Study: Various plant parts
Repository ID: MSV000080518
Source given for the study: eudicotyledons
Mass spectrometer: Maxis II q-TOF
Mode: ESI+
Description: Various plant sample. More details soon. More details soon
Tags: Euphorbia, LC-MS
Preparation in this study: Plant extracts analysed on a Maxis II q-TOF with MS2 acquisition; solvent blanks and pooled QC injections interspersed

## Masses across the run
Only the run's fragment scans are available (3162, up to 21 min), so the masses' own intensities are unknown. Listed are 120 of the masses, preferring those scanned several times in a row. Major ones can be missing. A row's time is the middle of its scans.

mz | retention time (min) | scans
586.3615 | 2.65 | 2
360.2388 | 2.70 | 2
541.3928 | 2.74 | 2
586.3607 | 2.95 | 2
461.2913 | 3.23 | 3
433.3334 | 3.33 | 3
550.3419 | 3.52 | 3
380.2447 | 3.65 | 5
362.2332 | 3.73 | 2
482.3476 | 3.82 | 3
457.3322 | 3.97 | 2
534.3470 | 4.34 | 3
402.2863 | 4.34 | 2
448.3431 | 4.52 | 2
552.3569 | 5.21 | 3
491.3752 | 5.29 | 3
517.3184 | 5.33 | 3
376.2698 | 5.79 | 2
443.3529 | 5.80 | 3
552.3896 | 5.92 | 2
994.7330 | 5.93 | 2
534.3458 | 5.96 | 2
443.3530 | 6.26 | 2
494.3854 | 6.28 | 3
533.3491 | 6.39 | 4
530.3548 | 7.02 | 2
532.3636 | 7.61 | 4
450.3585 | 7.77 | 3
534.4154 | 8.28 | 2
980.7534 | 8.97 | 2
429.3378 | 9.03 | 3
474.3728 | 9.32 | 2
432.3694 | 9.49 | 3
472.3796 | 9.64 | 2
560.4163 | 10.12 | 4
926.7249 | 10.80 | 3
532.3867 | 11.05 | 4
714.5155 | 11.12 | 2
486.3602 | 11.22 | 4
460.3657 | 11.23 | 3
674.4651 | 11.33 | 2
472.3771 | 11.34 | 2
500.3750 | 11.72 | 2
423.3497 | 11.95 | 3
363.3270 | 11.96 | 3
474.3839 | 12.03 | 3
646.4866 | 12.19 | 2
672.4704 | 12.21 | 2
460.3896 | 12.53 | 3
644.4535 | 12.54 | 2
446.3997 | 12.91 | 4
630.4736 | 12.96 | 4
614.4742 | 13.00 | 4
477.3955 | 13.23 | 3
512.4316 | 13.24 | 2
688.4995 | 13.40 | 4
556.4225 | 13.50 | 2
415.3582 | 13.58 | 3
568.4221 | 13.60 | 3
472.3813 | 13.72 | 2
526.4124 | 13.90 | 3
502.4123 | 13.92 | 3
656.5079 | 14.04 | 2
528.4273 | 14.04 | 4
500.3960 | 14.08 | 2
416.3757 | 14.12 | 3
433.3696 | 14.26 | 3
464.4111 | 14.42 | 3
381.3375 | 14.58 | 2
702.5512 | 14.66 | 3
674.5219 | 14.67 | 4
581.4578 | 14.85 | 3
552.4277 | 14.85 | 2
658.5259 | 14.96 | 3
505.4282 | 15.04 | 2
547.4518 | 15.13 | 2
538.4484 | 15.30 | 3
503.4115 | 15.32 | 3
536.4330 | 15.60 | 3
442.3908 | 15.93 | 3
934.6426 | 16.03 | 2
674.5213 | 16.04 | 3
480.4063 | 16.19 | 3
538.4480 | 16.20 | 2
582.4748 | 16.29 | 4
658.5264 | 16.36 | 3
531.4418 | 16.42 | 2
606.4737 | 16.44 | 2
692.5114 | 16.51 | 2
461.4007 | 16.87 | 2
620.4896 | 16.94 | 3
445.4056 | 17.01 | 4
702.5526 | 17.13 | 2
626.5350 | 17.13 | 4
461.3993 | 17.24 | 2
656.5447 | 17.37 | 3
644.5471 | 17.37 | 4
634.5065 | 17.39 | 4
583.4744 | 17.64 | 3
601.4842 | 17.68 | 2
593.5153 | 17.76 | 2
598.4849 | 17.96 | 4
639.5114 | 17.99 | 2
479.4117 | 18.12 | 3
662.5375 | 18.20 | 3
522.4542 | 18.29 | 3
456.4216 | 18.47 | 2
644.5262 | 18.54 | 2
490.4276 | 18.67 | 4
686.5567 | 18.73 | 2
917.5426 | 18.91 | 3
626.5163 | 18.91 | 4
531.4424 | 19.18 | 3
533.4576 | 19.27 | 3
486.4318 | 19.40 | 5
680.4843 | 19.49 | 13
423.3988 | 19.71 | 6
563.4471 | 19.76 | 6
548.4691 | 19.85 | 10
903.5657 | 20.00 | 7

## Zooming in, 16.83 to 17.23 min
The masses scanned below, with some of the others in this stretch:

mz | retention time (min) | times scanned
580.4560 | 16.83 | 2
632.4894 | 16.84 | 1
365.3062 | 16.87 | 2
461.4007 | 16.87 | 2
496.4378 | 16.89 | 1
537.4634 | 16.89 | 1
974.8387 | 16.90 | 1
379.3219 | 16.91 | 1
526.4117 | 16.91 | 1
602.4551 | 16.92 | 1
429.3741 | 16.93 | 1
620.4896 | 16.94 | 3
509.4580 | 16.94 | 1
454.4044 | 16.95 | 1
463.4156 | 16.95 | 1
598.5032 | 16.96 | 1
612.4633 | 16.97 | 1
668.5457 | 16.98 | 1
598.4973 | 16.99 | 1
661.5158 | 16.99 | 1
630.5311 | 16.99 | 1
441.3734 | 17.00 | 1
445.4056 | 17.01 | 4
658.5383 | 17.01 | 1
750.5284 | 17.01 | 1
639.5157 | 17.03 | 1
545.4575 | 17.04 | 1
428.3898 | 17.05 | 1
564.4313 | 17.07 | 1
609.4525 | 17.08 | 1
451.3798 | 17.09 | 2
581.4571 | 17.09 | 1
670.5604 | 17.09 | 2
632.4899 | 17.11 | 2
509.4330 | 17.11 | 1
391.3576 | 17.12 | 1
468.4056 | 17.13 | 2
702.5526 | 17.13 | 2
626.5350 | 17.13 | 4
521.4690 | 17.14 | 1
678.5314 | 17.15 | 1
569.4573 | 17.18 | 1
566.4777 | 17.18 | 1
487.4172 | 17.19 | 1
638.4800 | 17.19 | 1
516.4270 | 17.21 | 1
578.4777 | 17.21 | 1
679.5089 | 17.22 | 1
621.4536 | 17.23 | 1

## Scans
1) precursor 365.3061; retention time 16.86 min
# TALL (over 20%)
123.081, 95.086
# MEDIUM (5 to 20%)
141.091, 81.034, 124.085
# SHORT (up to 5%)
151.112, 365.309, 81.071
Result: Ion C23H41O3+; neutral C23H40O3, RDBE 4; structure open.
Annotated peaks:
- 365.309: precursor
- 141.091: C8H13O2+
- 123.081: C8H11O+
- 95.086: C7H11+
- 81.034: C5H5O+

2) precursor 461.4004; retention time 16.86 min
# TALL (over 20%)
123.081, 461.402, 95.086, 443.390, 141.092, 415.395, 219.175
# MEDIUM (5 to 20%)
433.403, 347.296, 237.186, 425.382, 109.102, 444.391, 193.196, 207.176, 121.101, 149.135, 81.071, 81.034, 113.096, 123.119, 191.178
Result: Ion formula C30H53O3+; adduct and structure open.
Annotated peaks:
- 461.402: precursor
- 443.390: C30H51O2+ loss of H2O
- 433.403: C29H53O2+ loss of CO
- 425.382: C30H49O+ loss of 2 H2O
- 415.395: C29H51O+ loss of CH2O2
- 347.296: C23H39O2+
- 237.186: C15H25O2+
- 219.175: C15H23O+
- 207.176: C14H23O+
- 193.196: C14H25+
- 141.092: C8H13O2+
- 123.081: C8H11O+
- 113.096: C7H13O+
- 109.102: C8H13+
- 95.086: C7H11+
- 81.071: C6H9+
- 81.034: C5H5O+

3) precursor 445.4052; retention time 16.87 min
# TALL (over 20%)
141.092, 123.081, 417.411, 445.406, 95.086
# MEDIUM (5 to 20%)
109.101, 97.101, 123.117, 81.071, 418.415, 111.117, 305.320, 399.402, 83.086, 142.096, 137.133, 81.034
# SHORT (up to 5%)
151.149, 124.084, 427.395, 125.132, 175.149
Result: Ion formula C30H53O2+; adduct and structure open.
Annotated peaks:
- 445.406: precursor
- 427.395: C30H51O+ loss of H2O
- 417.411: C29H53O+ loss of CO
- 399.402: C29H51+ loss of CH2O2
- 305.320: C22H41+
- 151.149: C11H19+
- 141.092: C8H13O2+
- 137.133: C10H17+
- 123.081: C8H11O+
- 111.117: C8H15+
- 109.101: C8H13+
- 97.101: C7H13+
- 95.086: C7H11+
- 83.086: C6H11+
- 81.071: C6H9+
- 81.034: C5H5O+

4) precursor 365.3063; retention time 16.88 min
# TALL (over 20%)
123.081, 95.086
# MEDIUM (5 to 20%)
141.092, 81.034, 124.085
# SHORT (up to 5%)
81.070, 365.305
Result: Formula only (level 4): ion C23H41O3+; adduct uncertain.
Annotated peaks:
- 365.305: precursor
- 141.092: C8H13O2+
- 123.081: C8H11O+
- 95.086: C7H11+
- 81.034: C5H5O+

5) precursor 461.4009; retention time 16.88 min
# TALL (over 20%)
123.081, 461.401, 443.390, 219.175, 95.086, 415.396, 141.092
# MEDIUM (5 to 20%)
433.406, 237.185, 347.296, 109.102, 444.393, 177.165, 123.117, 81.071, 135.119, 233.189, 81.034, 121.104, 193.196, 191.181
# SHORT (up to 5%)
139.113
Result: Ion formula C30H53O3+; adduct and structure open.
Annotated peaks:
- 461.401: precursor
- 443.390: C30H51O2+ loss of H2O
- 433.406: C29H53O2+ loss of CO
- 415.396: C29H51O+ loss of CH2O2
- 347.296: C23H39O2+
- 237.185: C15H25O2+
- 219.175: C15H23O+
- 193.196: C14H25+
- 191.181: C14H23+
- 177.165: C13H21+
- 141.092: C8H13O2+
- 139.113: C9H15O+
- 123.081: C8H11O+
- 109.102: C8H13+
- 95.086: C7H11+
- 81.071: C6H9+
- 81.034: C5H5O+

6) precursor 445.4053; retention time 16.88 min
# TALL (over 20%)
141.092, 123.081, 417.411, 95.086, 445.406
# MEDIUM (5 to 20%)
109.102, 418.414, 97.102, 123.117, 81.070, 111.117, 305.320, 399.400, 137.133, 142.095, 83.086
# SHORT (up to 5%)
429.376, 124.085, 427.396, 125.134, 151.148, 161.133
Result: Ion formula C30H53O2+; adduct and structure open.
Annotated peaks:
- 445.406: precursor
- 429.376: C29H49O2+ loss of CH4
- 417.411: C29H53O+ loss of CO
- 399.400: C29H51+ loss of CH2O2
- 305.320: C22H41+
- 141.092: C8H13O2+
- 137.133: C10H17+
- 123.081: C8H11O+
- 111.117: C8H15+
- 109.102: C8H13+
- 97.102: C7H13+
- 95.086: C7H11+
- 83.086: C6H11+
- 81.070: C6H9+

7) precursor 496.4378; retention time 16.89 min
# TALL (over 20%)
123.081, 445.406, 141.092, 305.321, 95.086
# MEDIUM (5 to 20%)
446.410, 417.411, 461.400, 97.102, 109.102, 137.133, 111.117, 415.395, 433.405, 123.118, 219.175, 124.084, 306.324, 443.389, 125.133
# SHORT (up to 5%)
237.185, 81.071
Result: Best ion formula, uncertain: C30H58NO4+.
Annotated peaks:
- 461.400: C30H53O3+ loss of H2O + NH3
- 443.389: C30H51O2+ loss of 2 H2O + NH3
- 433.405: C29H53O2+ loss of CH5NO2
- 417.411: C29H53O+ loss of CH5NO3
- 415.395: C29H51O+
- 305.321: C22H41+
- 237.185: C15H25O2+
- 219.175: C15H23O+
- 141.092: C8H13O2+
- 137.133: C10H17+
- 125.133: C9H17+
- 123.081: C8H11O+
- 111.117: C8H15+
- 109.102: C8H13+
- 97.102: C7H13+
- 95.086: C7H11+
- 81.071: C6H9+

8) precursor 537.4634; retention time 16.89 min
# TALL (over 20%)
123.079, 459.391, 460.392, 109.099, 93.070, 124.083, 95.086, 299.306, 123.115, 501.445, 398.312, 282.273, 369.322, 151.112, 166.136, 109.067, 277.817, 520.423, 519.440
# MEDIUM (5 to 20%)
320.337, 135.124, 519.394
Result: Neutral losses: 2 H2O to 501.445. By mass alone: 95.086 C7H11+, 93.070 C7H9+.

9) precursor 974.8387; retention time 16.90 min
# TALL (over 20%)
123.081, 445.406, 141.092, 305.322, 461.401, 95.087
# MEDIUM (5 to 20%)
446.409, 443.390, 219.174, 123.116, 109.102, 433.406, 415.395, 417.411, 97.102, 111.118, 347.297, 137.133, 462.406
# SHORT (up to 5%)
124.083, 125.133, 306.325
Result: Best ion formula, uncertain: C60H112NO8+.
Structure candidates for C60H108O8 [M+NH4]+, most likely first:
- 0.46 Anhydrosorbitol trioleate, CCCCCCCCC=CCCCCCCCC(=O)OCC(OC(=O)CCCCCCCC=CCCCCCCCC)C1OCC(O)C1OC(=O)CCCCCCCC=CCCCCCCCC
- 0.54 not listed
Annotated peaks:
- 461.401: C30H53O3+
- 445.406: C30H53O2+
- 443.390: C30H51O2+
- 433.406: C29H53O2+
- 417.411: C29H53O+
- 415.395: C29H51O+
- 347.297: C23H39O2+
- 305.322: C22H41+
- 219.174: C15H23O+
- 141.092: C8H13O2+
- 137.133: C10H17+
- 125.133: C9H17+
- 123.081: C8H11O+
- 111.118: C8H15+
- 109.102: C8H13+
- 97.102: C7H13+
- 95.087: C7H11+

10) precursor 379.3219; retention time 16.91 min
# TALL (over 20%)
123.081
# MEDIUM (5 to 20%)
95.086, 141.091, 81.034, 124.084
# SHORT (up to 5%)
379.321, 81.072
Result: Best ion formula, uncertain: C24H43O3+.
Annotated peaks:
- 379.321: precursor
- 141.091: C8H13O2+
- 123.081: C8H11O+
- 95.086: C7H11+
- 81.034: C5H5O+

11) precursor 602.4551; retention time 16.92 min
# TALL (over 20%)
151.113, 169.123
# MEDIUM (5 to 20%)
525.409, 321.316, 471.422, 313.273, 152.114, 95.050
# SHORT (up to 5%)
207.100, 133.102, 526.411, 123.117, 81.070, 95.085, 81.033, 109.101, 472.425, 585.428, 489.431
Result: Formula candidates: C35H60N3O5+, score 0.45. By mass alone: 95.050 C6H7O+.

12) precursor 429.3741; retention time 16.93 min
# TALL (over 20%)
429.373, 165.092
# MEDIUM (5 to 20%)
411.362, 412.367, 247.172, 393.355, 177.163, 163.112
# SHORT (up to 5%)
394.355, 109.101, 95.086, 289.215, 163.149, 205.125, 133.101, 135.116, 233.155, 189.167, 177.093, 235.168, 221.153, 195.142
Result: Likely formula C29H48O2 ([M+H]+, ion C29H49O2+).
Structure candidates for C29H48O2 [M+H]+, most likely first:
- 0.07 Stigmastane-3,6-dione, CCC(CCC(C)C1CCC2C3CC(=O)C4CC(=O)CCC4(C)C3CCC12C)C(C)C
- 0.07 CCC(CCC(C)C1CCC2C3C(=O)C=C4CC(O)CCC4(C)C3CCC12C)C(C)C
- 0.06 CC(C)CCCC(C)C1CCC2C3CC=C4CC(CC(=O)O)CCC4(C)C3CCC12C
- 0.80 not listed
Annotated peaks:
- 429.373: precursor
- 411.362: C29H47O+ loss of H2O
- 393.355: C29H45+ loss of 2 H2O
- 247.172: C16H23O2+
- 233.155: C15H21O2+
- 221.153: C14H21O2+
- 205.125: C13H17O2+
- 165.092: C10H13O2+
- 163.112: C11H15O+
- 109.101: C8H13+
- 95.086: C7H11+

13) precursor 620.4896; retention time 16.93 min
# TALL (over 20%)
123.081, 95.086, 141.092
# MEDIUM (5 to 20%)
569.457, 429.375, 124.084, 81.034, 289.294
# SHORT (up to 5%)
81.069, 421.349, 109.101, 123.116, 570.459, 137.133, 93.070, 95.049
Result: Likely formula C37H62O6 ([M+NH4]+, ion C37H66NO6+).
Annotated peaks:
- 429.375: C29H49O2+
- 141.092: C8H13O2+
- 123.081: C8H11O+
- 95.086: C7H11+
- 81.069: C6H9+
- 81.034: C5H5O+

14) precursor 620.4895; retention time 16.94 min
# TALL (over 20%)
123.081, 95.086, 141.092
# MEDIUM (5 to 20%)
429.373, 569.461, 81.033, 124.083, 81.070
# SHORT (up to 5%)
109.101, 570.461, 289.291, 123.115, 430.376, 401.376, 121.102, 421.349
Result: Likely formula C37H62O6 ([M+NH4]+, ion C37H66NO6+).
Annotated peaks:
- 429.373: C29H49O2+
- 141.092: C8H13O2+
- 123.081: C8H11O+
- 109.101: C8H13+
- 95.086: C7H11+
- 81.070: C6H9+
- 81.033: C5H5O+

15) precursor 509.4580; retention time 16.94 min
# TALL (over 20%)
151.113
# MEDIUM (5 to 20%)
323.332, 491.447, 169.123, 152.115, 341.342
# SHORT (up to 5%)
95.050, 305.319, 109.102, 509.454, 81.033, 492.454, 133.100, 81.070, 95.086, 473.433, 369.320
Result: Best ion formula, uncertain: C32H61O4+.
Annotated peaks:
- 509.454: precursor
- 491.447: C32H59O3+ loss of H2O
- 341.342: C22H45O2+
- 323.332: C22H43O+
- 169.123: C10H17O2+
- 151.113: C10H15O+
- 95.050: C6H7O+

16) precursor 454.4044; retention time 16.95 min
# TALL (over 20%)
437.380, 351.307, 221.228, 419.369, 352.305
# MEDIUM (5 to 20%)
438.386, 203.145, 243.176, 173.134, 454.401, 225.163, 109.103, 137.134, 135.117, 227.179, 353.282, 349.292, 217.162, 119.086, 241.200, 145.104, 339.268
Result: Best ion formula, uncertain: C31H52NO+.
Annotated peaks:
- 454.401: precursor
- 438.386: C31H50O+•
- 437.380: C31H49O+ loss of NH3
- 419.369: C31H47+ loss of H2O + NH3
- 351.307: C26H39+
- 339.268: C24H35O+
- 243.176: C17H23O+
- 227.179: C17H23+
- 221.228: C16H29+
- 203.145: C14H19O+
- 173.134: C13H17+
- 137.134: C10H17+
- 119.086: C9H11+

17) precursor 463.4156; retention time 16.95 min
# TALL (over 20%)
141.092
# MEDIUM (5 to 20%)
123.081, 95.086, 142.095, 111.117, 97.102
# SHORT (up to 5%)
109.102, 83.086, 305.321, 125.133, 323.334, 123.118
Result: Best ion formula, uncertain: C30H55O3+.
Annotated peaks:
- 141.092: C8H13O2+
- 123.081: C8H11O+
- 111.117: C8H15+
- 97.102: C7H13+
- 95.086: C7H11+

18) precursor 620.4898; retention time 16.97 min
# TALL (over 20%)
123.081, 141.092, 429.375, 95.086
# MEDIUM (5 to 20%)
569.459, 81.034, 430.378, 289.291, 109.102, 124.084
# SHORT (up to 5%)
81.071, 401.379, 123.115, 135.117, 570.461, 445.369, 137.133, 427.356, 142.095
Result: Likely formula C37H62O6 ([M+NH4]+, ion C37H66NO6+).
Annotated peaks:
- 429.375: C29H49O2+
- 401.379: C28H49O+
- 289.291: C21H37+
- 141.092: C8H13O2+
- 123.081: C8H11O+
- 109.102: C8H13+
- 95.086: C7H11+
- 81.071: C6H9+
- 81.034: C5H5O+

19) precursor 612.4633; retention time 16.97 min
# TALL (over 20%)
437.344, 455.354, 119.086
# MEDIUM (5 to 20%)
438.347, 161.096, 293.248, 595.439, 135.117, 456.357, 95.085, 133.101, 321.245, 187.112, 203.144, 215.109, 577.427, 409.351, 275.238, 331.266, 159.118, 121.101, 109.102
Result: Best ion formula, uncertain: C38H62NO5+.
Annotated peaks:
- 595.439: C38H59O5+ loss of NH3
- 577.427: C38H57O4+ loss of H2O + NH3
- 455.354: C30H47O3+
- 437.344: C30H45O2+
- 331.266: C22H35O2+
- 321.245: C20H33O3+
- 293.248: C19H33O2+
- 275.238: C19H31O+
- 215.109: C14H15O2+
- 203.144: C14H19O+
- 187.112: C13H15O+
- 161.096: C11H13O+
- 119.086: C9H11+
- 109.102: C8H13+
- 95.085: C7H11+

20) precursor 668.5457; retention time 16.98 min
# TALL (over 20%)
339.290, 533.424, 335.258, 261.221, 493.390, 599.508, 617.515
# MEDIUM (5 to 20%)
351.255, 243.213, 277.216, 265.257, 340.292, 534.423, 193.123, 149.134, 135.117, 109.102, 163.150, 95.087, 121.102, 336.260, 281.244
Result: Best ion formula, uncertain: C39H74NO7+.
Annotated peaks:
- 493.390: C30H53O5+
- 351.255: C21H35O4+
- 339.290: C21H39O3+
- 335.258: C21H35O3+
- 277.216: C18H29O2+
- 261.221: C18H29O+
- 243.213: C18H27+
- 193.123: C12H17O2+
- 109.102: C8H13+
- 95.087: C7H11+

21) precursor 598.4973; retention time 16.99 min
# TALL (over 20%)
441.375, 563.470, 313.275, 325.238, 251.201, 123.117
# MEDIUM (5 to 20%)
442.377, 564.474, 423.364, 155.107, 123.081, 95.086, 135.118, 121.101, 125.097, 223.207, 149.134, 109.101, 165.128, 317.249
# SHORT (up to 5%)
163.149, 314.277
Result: By mass alone: 125.097 C8H13O+, 109.101 C8H13+, 95.086 C7H11+.

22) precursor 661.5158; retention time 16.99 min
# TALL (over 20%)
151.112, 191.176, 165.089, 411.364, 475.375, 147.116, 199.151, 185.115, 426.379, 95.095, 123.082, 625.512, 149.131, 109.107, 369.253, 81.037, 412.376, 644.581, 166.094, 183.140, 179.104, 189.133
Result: Ion formula C39H69N2O6+; adduct and structure open. This ion alone may not settle the call.

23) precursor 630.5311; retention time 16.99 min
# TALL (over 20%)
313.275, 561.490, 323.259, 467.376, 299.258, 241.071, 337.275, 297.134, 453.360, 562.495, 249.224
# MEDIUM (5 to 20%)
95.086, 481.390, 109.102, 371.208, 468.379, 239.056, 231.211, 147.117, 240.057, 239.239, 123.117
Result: Best ion formula, uncertain: C36H72NO7+.

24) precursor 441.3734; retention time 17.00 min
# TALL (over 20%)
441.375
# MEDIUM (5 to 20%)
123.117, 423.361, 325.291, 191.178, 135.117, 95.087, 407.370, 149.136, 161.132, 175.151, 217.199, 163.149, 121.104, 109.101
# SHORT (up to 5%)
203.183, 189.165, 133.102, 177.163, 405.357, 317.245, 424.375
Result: Ion formula C30H49O2+; adduct and structure open.
Annotated peaks:
- 441.375: precursor
- 423.361: C30H47O+ loss of H2O
- 325.291: C24H37+
- 189.165: C14H21+
- 109.101: C8H13+
- 95.087: C7H11+

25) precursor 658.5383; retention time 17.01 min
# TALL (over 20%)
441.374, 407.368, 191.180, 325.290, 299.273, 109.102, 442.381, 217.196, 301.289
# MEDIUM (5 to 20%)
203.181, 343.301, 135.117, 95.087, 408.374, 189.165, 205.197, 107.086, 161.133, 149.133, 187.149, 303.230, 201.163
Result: Best ion formula, uncertain: C41H72NO5+.
Annotated peaks:
- 442.381: C30H50O2+•
- 441.374: C30H49O2+
- 408.374: C30H48+•
- 407.368: C30H47+
- 343.301: C24H39O+
- 325.290: C24H37+
- 301.289: C22H37+
- 299.273: C22H35+
- 217.196: C16H25+
- 205.197: C15H25+
- 203.181: C15H23+
- 201.163: C15H21+
- 191.180: C14H23+
- 189.165: C14H21+
- 187.149: C14H19+
- 109.102: C8H13+
- 107.086: C8H11+
- 95.087: C7H11+

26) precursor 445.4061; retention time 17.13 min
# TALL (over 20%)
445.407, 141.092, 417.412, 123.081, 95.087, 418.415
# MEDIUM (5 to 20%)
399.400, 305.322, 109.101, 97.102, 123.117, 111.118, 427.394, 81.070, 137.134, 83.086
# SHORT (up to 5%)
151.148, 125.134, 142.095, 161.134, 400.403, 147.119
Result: Ion formula C30H53O2+; adduct and structure open.
Annotated peaks:
- 445.407: precursor
- 427.394: C30H51O+ loss of H2O
- 417.412: C29H53O+ loss of CO
- 399.400: C29H51+ loss of CH2O2
- 305.322: C22H41+
- 151.148: C11H19+
- 141.092: C8H13O2+
- 137.134: C10H17+
- 125.134: C9H17+
- 123.081: C8H11O+
- 111.118: C8H15+
- 109.101: C8H13+
- 97.102: C7H13+
- 95.087: C7H11+
- 83.086: C6H11+
- 81.070: C6H9+

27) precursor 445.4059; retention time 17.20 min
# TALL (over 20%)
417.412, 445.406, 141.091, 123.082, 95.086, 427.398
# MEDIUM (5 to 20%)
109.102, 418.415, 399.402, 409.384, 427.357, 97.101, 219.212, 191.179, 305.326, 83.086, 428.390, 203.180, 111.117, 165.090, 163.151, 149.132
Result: Ion formula C30H53O2+; adduct and structure open.
Annotated peaks:
- 445.406: precursor
- 427.398: C30H51O+ loss of H2O
- 417.412: C29H53O+ loss of CO
- 409.384: C30H49+ loss of 2 H2O
- 399.402: C29H51+ loss of CH2O2
- 219.212: C16H27+
- 203.180: C15H23+
- 191.179: C14H23+
- 141.091: C8H13O2+
- 123.082: C8H11O+
- 111.117: C8H15+
- 109.102: C8H13+
- 97.101: C7H13+
- 95.086: C7H11+
- 83.086: C6H11+

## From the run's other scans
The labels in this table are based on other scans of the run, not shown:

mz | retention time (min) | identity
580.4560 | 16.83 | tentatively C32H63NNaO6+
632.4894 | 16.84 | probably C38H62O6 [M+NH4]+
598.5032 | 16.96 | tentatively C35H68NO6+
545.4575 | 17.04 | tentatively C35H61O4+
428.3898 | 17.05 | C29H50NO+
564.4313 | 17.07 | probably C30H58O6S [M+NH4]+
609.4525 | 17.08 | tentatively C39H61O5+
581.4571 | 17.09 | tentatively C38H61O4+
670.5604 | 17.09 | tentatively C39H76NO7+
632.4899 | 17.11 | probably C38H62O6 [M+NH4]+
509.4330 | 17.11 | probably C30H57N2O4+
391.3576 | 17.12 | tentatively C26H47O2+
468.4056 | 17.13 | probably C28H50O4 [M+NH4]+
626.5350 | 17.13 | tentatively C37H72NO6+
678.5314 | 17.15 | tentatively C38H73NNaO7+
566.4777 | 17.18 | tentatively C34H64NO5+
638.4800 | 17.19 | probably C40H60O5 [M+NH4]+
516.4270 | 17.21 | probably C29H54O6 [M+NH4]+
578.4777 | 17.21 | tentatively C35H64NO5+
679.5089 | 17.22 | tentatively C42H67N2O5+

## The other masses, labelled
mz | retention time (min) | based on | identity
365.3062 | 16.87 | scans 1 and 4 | C23H41O3+
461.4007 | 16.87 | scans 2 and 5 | C30H53O3+
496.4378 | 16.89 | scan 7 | tentatively C30H58NO4+
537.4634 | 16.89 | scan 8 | unknown
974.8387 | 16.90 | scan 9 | tentatively C60H112NO8+
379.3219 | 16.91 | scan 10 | tentatively C24H43O3+
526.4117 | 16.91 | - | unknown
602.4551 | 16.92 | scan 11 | unknown
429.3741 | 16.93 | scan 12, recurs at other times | probably C29H48O2 [M+H]+ (perhaps background, or a peak's tail)
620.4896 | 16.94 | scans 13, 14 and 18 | probably C37H62O6 [M+NH4]+
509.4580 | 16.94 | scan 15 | tentatively C32H61O4+
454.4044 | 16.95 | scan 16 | tentatively C31H52NO+
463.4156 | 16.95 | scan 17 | tentatively C30H55O3+
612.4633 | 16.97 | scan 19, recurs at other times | tentatively C38H62NO5+ (perhaps background, or a peak's tail)
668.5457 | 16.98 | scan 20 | tentatively C39H74NO7+
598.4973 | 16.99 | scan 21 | unknown
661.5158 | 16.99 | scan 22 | probably C39H69N2O6+
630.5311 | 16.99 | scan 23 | tentatively C36H72NO7+
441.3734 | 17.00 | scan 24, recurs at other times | C30H49O2+ (perhaps background, or a peak's tail)
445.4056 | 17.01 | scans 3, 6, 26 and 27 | C30H53O2+
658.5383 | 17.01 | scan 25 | tentatively C41H72NO5+
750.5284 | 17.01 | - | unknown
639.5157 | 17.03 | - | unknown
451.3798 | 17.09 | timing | probably [M+H]+ of the molecule that gives 468.4056 (C28H50O4)
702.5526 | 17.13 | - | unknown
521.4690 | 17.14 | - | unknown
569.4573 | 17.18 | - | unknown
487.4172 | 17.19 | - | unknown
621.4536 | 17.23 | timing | probably [M+H]+ of the molecule that gives 638.4800 (C40H60O5)

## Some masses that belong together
- At 17.13 min, 2 masses probably come from one molecule, C28H50O4: 468.4056 [M+NH4]+ and 451.3798 [M+H]+.
- At 17.19 min, 2 masses probably come from one molecule, C40H60O5: 638.4800 [M+NH4]+ and 621.4536 [M+H]+.